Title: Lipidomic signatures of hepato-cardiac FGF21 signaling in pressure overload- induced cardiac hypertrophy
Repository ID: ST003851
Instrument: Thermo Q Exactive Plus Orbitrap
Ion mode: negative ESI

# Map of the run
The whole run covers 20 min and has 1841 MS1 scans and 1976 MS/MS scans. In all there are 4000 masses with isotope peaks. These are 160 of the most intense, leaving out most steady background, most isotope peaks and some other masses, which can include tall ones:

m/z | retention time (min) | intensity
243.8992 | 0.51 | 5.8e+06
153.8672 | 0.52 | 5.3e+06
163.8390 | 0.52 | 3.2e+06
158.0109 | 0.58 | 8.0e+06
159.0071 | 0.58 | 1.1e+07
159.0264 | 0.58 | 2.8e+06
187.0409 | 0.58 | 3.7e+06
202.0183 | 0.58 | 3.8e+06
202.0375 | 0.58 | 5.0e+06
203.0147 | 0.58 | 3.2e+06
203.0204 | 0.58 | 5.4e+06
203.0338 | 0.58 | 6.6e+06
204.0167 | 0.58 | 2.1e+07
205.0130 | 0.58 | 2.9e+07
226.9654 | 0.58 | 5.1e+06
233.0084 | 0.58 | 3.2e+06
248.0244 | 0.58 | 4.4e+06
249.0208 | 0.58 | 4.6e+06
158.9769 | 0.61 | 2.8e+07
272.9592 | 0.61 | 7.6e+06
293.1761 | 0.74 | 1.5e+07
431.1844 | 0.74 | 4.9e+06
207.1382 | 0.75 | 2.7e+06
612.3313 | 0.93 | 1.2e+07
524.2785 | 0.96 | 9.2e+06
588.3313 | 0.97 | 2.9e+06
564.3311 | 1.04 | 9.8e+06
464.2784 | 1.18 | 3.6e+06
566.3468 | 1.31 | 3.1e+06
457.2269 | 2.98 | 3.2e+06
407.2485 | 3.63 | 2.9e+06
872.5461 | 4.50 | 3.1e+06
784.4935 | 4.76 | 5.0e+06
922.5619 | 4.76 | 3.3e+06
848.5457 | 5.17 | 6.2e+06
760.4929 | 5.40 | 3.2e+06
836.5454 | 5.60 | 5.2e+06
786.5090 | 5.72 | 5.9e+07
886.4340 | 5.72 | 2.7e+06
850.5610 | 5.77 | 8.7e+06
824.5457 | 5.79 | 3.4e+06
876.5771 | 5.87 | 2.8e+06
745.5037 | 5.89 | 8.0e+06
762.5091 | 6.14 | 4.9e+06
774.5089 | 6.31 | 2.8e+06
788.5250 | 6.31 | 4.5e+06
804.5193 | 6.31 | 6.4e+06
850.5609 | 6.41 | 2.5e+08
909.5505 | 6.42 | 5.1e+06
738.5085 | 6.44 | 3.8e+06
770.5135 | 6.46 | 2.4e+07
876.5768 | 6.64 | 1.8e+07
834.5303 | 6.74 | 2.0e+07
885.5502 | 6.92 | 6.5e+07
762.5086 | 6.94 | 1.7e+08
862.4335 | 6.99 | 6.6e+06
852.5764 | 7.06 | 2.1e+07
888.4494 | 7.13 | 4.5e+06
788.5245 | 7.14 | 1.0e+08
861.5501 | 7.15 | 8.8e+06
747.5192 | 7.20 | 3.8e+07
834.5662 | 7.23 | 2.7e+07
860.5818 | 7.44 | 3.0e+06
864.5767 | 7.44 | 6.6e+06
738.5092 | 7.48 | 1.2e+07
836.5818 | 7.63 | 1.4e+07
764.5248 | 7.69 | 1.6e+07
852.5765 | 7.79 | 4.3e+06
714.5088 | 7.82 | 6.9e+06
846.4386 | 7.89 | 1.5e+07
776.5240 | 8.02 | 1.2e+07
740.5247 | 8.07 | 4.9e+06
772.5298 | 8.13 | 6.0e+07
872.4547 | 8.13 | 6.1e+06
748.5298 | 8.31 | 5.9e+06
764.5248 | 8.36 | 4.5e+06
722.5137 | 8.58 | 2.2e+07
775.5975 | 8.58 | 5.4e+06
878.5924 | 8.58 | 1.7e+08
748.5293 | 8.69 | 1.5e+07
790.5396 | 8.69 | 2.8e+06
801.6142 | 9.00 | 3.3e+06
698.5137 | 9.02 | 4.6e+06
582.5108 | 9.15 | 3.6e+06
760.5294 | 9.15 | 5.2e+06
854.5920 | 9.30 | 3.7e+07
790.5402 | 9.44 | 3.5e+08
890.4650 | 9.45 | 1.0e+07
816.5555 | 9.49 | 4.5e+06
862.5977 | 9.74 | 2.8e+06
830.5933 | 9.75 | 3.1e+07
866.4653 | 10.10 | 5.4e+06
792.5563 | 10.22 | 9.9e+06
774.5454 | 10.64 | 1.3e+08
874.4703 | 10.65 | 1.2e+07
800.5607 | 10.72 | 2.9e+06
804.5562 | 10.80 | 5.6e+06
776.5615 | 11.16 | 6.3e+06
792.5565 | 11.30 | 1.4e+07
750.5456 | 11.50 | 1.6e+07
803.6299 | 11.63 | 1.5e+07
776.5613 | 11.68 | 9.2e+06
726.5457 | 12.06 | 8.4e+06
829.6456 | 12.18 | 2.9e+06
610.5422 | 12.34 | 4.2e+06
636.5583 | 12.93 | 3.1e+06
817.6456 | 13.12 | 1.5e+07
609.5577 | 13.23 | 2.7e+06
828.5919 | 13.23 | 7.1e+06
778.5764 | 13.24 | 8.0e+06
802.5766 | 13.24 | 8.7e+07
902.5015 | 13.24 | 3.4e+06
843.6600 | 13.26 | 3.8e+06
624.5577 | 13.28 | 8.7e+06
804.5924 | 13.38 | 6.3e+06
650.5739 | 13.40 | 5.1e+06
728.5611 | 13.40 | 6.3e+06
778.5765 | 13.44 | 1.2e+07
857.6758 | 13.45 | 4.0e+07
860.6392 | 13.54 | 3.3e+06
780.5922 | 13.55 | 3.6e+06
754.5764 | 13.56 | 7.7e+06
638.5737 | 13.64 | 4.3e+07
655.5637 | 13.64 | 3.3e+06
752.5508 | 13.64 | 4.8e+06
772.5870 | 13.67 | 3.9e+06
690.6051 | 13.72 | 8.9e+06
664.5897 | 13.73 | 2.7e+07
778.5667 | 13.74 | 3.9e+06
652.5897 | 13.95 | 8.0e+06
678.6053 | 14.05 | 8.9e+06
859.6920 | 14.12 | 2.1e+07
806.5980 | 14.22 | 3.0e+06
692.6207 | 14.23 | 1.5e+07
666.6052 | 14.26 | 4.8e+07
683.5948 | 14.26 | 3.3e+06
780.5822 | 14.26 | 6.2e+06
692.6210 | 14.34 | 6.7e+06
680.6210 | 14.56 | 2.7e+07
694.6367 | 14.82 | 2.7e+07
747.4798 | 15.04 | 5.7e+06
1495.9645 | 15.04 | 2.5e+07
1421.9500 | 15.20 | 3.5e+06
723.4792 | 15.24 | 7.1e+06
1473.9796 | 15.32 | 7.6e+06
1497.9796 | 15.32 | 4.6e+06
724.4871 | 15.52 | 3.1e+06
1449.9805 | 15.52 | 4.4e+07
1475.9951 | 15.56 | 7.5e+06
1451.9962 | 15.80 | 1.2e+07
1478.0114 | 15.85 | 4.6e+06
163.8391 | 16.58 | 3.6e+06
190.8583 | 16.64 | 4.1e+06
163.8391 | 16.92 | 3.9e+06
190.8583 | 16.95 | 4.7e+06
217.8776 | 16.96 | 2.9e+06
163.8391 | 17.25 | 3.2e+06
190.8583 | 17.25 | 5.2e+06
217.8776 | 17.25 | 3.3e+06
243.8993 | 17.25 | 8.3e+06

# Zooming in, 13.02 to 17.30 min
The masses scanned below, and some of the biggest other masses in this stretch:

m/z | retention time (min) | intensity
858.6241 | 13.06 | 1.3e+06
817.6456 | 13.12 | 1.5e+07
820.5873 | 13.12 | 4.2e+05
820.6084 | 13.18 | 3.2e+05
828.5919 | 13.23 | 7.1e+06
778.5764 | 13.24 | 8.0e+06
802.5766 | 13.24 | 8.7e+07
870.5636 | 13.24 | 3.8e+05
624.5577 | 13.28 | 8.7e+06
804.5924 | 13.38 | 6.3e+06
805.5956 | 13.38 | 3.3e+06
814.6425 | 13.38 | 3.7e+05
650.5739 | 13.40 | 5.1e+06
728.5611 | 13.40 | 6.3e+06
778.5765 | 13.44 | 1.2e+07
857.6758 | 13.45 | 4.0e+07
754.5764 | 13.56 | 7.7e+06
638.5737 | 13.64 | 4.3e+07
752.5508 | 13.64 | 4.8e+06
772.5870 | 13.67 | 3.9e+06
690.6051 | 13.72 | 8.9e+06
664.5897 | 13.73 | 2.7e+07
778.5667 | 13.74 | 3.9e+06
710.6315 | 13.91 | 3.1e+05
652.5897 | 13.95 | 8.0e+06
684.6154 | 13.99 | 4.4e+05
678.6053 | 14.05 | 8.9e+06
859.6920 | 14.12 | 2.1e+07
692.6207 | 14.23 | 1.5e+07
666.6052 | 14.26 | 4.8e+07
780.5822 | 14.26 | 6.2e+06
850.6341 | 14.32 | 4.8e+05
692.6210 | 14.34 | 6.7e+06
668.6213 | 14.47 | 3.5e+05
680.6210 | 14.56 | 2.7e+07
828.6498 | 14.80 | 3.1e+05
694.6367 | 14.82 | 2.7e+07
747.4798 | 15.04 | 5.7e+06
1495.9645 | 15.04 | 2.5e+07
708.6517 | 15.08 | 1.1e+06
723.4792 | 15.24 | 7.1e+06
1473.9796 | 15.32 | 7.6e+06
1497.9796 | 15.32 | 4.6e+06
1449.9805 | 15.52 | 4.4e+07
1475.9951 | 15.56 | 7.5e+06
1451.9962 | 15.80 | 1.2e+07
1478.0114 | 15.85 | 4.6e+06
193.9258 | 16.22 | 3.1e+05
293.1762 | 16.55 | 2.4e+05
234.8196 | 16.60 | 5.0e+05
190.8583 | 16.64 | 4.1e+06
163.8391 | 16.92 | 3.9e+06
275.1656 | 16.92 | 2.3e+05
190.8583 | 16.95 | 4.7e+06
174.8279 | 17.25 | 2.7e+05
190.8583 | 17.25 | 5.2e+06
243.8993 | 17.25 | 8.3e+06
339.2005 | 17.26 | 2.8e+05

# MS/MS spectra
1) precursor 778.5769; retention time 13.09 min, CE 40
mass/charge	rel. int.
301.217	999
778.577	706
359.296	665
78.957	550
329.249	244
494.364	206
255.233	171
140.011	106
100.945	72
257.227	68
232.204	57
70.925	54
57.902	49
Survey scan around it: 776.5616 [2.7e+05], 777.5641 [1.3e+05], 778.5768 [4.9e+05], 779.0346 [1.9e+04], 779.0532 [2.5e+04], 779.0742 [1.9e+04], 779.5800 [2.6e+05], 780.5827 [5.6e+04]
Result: Likely formula C45H82NO7P ([M-H]-, ion C45H81NO7P-). Estimated probability 0.96. Likely class: Glycerophospholipids.
Peak assignments:
  140.011 = C6H4O4-•
  255.233 = C16H31O2-
  257.227 = C19H29-
  301.217 = C20H29O2-
  329.249 = C22H33O2-
  778.577 = C45H81NO7P- (precursor)

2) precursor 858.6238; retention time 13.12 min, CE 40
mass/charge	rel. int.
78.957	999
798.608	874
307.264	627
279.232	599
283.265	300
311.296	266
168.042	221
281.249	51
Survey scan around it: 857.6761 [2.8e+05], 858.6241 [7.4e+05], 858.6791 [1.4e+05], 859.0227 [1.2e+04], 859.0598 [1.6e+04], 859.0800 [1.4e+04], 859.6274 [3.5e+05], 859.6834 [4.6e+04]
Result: Ion formula C47H89NO10P-; adduct and structure open.

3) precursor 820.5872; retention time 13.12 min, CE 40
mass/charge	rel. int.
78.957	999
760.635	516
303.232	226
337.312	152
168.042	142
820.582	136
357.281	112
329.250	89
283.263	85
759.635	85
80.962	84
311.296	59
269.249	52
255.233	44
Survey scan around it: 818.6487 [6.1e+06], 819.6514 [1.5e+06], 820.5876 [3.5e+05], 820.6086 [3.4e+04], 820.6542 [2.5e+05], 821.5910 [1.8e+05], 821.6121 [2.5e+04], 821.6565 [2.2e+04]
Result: Level 3: PE 42:5 | C47H84NO8P | [M-H]-.
Peak assignments:
  168.042 = C4H11NO4P-
  255.233 = C16H31O2-
  269.249 = C17H33O2-
  283.263 = C18H35O2-
  303.232 = C20H31O2-
  311.296 = C20H39O2-
  337.312 = C22H41O2-
  820.582 = C47H83NO8P- (precursor)

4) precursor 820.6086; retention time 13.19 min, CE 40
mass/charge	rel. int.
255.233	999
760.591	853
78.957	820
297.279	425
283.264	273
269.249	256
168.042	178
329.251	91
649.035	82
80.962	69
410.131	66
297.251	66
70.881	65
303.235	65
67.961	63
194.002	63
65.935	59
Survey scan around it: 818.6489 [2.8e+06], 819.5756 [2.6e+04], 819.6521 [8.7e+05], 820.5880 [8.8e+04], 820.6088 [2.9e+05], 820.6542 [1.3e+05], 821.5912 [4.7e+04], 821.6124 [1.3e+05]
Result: Likely formula C43H86NO8P ([M+HCOO]-, ion C44H87NO10P-). Estimated probability 0.96.
Peak assignments:
  168.042 = C4H11NO4P-
  194.002 = C8H5NO3P-
  255.233 = C16H31O2-
  269.249 = C17H33O2-
  283.264 = C18H35O2-
  297.279 = C19H37O2-

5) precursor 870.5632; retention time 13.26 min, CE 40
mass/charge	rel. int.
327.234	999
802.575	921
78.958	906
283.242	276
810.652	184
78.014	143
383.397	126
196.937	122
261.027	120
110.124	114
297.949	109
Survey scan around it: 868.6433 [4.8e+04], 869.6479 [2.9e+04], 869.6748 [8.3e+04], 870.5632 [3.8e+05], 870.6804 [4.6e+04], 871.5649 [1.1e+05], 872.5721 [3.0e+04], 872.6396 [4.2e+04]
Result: [M-H+HCOONa]- of PE O-42:7, C47H82NO7P. This ion alone may not settle the call. Estimated probability 0.90.
Peak assignments:
  196.937 = C2NO8P-•
  261.027 = C12H7NO6-•
  283.242 = C21H31-
  802.575 = C47H81NO7P- (CHNaO2 lost)

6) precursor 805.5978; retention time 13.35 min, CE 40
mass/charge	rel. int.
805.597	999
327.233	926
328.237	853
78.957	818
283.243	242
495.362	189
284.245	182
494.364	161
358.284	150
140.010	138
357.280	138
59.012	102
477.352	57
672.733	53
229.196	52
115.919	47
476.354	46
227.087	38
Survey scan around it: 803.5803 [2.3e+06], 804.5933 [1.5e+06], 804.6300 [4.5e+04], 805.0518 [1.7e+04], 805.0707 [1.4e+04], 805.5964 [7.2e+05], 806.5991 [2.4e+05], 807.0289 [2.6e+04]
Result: Ion formula C47H83NO7P-; adduct and structure open. What was isolated is the M+1 isotope of that ion.

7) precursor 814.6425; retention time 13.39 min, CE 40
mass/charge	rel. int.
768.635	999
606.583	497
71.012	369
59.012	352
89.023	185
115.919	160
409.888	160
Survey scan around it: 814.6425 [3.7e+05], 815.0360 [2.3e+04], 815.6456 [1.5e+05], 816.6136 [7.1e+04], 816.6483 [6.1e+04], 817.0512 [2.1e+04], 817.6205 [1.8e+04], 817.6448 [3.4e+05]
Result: Ion formula C46H88NO10-; adduct and structure open. Estimated probability 0.95.
Peak assignments:
  606.583 = C39H76NO3-
  768.635 = C45H86NO8- (CH2O2 lost)

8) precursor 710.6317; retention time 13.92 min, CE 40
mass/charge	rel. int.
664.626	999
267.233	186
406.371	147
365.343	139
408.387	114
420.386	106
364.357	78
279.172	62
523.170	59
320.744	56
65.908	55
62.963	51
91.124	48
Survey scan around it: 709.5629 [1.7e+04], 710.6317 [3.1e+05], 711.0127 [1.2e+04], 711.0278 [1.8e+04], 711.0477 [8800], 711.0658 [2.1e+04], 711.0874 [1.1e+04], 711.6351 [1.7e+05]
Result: Ion formula C43H84NO6-; adduct and structure open. Estimated probability 1.00.
Peak assignments:
  267.233 = C17H31O2-
  364.357 = C24H46NO-
  365.343 = C24H45O2-
  664.626 = C42H82NO4- (CH2O2 lost)

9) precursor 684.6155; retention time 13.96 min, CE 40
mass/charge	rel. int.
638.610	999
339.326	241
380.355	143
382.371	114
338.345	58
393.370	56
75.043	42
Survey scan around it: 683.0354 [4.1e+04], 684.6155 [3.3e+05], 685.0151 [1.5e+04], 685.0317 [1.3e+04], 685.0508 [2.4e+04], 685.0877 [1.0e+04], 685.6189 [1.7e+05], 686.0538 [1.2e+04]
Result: Ion formula C41H82NO6-; adduct and structure open. Estimated probability 1.00.
Peak assignments:
  339.326 = C22H43O2-
  638.610 = C40H80NO4- (CH2O2 lost)

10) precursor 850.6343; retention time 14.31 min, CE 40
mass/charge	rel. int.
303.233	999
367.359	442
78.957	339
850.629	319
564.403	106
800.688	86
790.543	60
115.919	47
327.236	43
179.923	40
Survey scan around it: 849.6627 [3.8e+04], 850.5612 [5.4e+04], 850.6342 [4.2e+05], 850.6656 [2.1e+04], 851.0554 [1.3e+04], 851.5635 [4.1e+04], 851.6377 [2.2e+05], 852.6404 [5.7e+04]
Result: Likely formula C49H90NO8P ([M-H]-, ion C49H89NO8P-). Estimated probability 0.97.
Peak assignments:
  303.233 = C20H31O2-
  367.359 = C24H47O2-
  564.403 = C29H59NO7P-
  850.629 = C49H89NO8P- (precursor)

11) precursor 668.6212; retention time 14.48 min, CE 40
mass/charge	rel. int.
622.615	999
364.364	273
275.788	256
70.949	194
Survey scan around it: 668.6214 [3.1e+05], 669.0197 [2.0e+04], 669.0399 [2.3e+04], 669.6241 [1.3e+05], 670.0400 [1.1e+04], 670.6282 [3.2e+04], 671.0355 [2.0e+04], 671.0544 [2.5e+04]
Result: Ion formula C41H82NO5-; adduct and structure open. Estimated probability 0.96. Likely class: Sphingolipids.
Peak assignments:
  622.615 = C40H80NO3- (CH2O2 lost)

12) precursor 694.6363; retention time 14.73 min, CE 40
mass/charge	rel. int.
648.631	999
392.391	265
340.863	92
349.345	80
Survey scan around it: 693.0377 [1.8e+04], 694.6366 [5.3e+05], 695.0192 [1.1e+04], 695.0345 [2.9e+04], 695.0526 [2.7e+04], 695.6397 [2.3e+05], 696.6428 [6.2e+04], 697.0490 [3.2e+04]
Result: Ion formula C43H84NO5-; adduct and structure open. Estimated probability 0.99. Likely class: Sphingolipids.
Peak assignments:
  648.631 = C42H82NO3- (CH2O2 lost)

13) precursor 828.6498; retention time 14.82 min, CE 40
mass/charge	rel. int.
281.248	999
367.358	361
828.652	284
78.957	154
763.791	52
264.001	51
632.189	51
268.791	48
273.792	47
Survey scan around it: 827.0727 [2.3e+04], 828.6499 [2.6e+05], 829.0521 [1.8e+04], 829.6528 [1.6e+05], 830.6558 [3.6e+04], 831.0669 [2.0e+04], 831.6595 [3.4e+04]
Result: Likely formula C47H92NO8P ([M-H]-, ion C47H91NO8P-). Estimated probability 0.97. Likely class: Glycerophospholipids.
Peak assignments:
  281.248 = C18H33O2-
  367.358 = C24H47O2-
  828.652 = C47H91NO8P- (precursor)

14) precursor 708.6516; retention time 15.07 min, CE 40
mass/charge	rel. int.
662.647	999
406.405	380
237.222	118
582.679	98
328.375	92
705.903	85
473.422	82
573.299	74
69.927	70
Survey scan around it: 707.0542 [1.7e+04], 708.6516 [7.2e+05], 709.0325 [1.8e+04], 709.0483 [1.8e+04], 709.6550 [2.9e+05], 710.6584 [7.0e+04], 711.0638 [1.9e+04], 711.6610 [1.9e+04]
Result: Ion formula C44H86NO5-; adduct and structure open. Estimated probability 1.00. Likely class: Sphingolipids.
Peak assignments:
  237.222 = C16H29O-
  406.405 = C27H52NO-
  662.647 = C43H84NO3- (CH2O2 lost)

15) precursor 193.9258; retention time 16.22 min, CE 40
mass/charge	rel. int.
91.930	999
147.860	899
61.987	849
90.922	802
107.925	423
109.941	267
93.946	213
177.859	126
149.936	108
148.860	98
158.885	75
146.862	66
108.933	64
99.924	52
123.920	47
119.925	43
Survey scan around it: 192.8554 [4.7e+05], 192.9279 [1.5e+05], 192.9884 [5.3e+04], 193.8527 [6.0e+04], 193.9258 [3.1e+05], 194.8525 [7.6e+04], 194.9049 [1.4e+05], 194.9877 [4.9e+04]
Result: Reads as inorganic or metal-containing ion. Estimated probability 0.80.

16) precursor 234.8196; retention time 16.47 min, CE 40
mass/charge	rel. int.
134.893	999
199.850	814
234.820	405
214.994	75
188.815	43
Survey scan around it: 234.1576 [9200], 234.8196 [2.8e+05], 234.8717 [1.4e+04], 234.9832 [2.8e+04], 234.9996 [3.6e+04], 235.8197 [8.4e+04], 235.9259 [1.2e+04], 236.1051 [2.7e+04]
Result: Reads as inorganic or metal-containing ion. Estimated probability 0.80.

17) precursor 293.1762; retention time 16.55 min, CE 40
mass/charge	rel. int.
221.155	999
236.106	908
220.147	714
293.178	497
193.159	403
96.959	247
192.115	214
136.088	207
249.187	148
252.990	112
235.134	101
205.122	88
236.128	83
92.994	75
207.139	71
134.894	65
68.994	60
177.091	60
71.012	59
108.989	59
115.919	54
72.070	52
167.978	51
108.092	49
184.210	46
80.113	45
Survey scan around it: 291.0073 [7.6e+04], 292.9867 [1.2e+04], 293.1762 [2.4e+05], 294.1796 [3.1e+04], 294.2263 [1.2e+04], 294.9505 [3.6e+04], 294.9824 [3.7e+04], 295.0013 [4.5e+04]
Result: The ion is best explained as C17H25O4-.
Peak assignments:
  177.091 = C11H13O2-
  192.115 = C12H16O2-•
  193.159 = C13H21O-
  207.139 = C13H19O2- (C4H6O2 lost)
  220.147 = C14H20O2-•
  221.155 = C14H21O2- (C3H4O2 lost)
  235.134 = C14H19O3- (C3H6O lost)
  236.106 = C13H16O4-•
  293.178 = C17H25O4- (precursor)

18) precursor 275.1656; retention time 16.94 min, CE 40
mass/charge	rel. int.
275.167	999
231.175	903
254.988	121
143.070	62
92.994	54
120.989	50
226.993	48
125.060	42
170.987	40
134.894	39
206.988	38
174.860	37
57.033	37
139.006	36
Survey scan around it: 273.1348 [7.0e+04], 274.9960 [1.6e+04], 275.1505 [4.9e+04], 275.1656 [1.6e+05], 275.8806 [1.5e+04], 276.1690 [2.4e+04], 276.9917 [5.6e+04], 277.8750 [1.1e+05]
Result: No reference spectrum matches. Candidate ion formulas, none certain: C17H23O3- 0.27. Precursor loses CO2 to 231.175.

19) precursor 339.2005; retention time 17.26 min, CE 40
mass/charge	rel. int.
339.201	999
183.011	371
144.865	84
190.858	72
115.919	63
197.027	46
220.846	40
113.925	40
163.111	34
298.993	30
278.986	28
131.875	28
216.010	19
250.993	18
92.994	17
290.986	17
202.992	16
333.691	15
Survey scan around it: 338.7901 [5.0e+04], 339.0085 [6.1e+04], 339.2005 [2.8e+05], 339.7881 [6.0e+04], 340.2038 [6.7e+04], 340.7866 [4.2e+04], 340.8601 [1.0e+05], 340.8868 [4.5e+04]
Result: Likely formula C19H32O3S ([M-H]-, ion C19H31O3S-). Estimated probability 0.92. Likely class: Benzene and substituted derivatives.
Peak assignments:
  183.011 = C8H7O3S-
  197.027 = C9H9O3S-
  339.201 = C19H31O3S- (precursor)
Chance of each structure for C19H32O3S [M-H]-:
  4-tridecan-3-ylbenzenesulfonic acid, CCCCCCCCCCC(CC)c1ccc(S(=O)(=O)O)cc1, p=7%
  4-tridecan-5-ylbenzenesulfonic acid, CCCCCCCCC(CCCC)c1ccc(S(=O)(=O)O)cc1, p=5%
  4-tridecan-7-ylbenzenesulfonic acid, CCCCCCC(CCCCCC)c1ccc(S(=O)(=O)O)cc1, p=3%
  none of these, p=85%

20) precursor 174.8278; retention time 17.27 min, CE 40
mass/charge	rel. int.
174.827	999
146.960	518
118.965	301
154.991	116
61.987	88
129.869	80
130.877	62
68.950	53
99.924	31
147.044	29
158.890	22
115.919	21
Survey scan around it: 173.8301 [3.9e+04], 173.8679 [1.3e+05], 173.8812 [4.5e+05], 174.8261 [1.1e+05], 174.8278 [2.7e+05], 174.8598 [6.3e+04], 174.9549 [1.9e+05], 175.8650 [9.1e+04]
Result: Reads as inorganic or metal-containing ion. Estimated probability 0.80. The spectrum may be mixed.

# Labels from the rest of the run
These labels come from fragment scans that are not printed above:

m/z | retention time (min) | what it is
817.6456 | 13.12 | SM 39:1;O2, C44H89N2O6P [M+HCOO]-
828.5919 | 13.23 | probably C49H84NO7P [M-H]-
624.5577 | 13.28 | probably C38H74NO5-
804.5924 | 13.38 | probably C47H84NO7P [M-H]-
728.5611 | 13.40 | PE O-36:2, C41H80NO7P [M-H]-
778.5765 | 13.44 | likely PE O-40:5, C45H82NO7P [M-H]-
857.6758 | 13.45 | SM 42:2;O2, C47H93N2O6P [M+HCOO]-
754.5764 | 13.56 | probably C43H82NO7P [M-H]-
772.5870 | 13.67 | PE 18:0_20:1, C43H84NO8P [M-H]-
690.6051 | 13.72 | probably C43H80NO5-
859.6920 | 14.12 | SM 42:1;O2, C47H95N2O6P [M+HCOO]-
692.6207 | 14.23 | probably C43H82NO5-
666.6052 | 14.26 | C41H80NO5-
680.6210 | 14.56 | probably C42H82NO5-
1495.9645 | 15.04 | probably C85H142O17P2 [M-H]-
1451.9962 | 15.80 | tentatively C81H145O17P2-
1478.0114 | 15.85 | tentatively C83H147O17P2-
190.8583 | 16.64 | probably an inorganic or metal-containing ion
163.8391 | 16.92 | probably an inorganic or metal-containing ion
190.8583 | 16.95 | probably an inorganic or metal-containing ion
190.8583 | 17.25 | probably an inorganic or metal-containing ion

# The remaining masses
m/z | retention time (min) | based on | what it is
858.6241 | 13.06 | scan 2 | probably C47H89NO10P-
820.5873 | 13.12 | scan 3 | PE 42:5, C47H84NO8P [M-H]-
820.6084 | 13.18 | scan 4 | probably C43H86NO8P [M+HCOO]-
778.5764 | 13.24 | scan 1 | probably C45H82NO7P [M-H]-
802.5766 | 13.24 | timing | probably [M-H]- of the molecule that gives 870.5636 (likely PE O-42:7)
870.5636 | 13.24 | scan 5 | likely PE O-42:7, C47H82NO7P [M-H+HCOONa]-
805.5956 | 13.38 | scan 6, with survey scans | probably an isotope peak of 804.5924
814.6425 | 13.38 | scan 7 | C46H88NO10-
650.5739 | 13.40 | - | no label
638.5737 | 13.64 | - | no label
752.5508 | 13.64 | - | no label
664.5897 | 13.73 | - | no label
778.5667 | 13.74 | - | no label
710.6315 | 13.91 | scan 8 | C43H84NO6-
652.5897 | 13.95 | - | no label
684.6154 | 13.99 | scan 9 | C41H82NO6-
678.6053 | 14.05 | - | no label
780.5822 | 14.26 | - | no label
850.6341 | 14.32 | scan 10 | probably C49H90NO8P [M-H]-
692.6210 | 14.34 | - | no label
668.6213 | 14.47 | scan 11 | C41H82NO5-
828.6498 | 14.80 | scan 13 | probably C47H92NO8P [M-H]-
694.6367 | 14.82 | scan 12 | C43H84NO5-
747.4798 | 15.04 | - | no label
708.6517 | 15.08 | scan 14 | C44H86NO5-
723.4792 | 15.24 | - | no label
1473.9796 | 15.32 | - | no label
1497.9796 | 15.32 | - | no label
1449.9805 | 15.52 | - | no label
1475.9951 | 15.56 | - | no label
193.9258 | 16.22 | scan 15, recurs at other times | probably an inorganic or metal-containing ion (perhaps background, or a peak's tail)
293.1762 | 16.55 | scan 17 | C17H25O4-
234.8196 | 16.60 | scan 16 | probably an inorganic or metal-containing ion
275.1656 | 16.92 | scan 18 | no label
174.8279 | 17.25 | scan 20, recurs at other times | probably an inorganic or metal-containing ion (perhaps background, or a peak's tail)
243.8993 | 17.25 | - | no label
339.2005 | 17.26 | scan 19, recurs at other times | probably C19H32O3S [M-H]- (perhaps background, or a peak's tail)

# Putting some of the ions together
- At 13.24 min, 2 masses probably come from one molecule, likely PE O-42:7 (C47H82NO7P): 870.5636 [M-H+HCOONa]- and 802.5766 [M-H]-.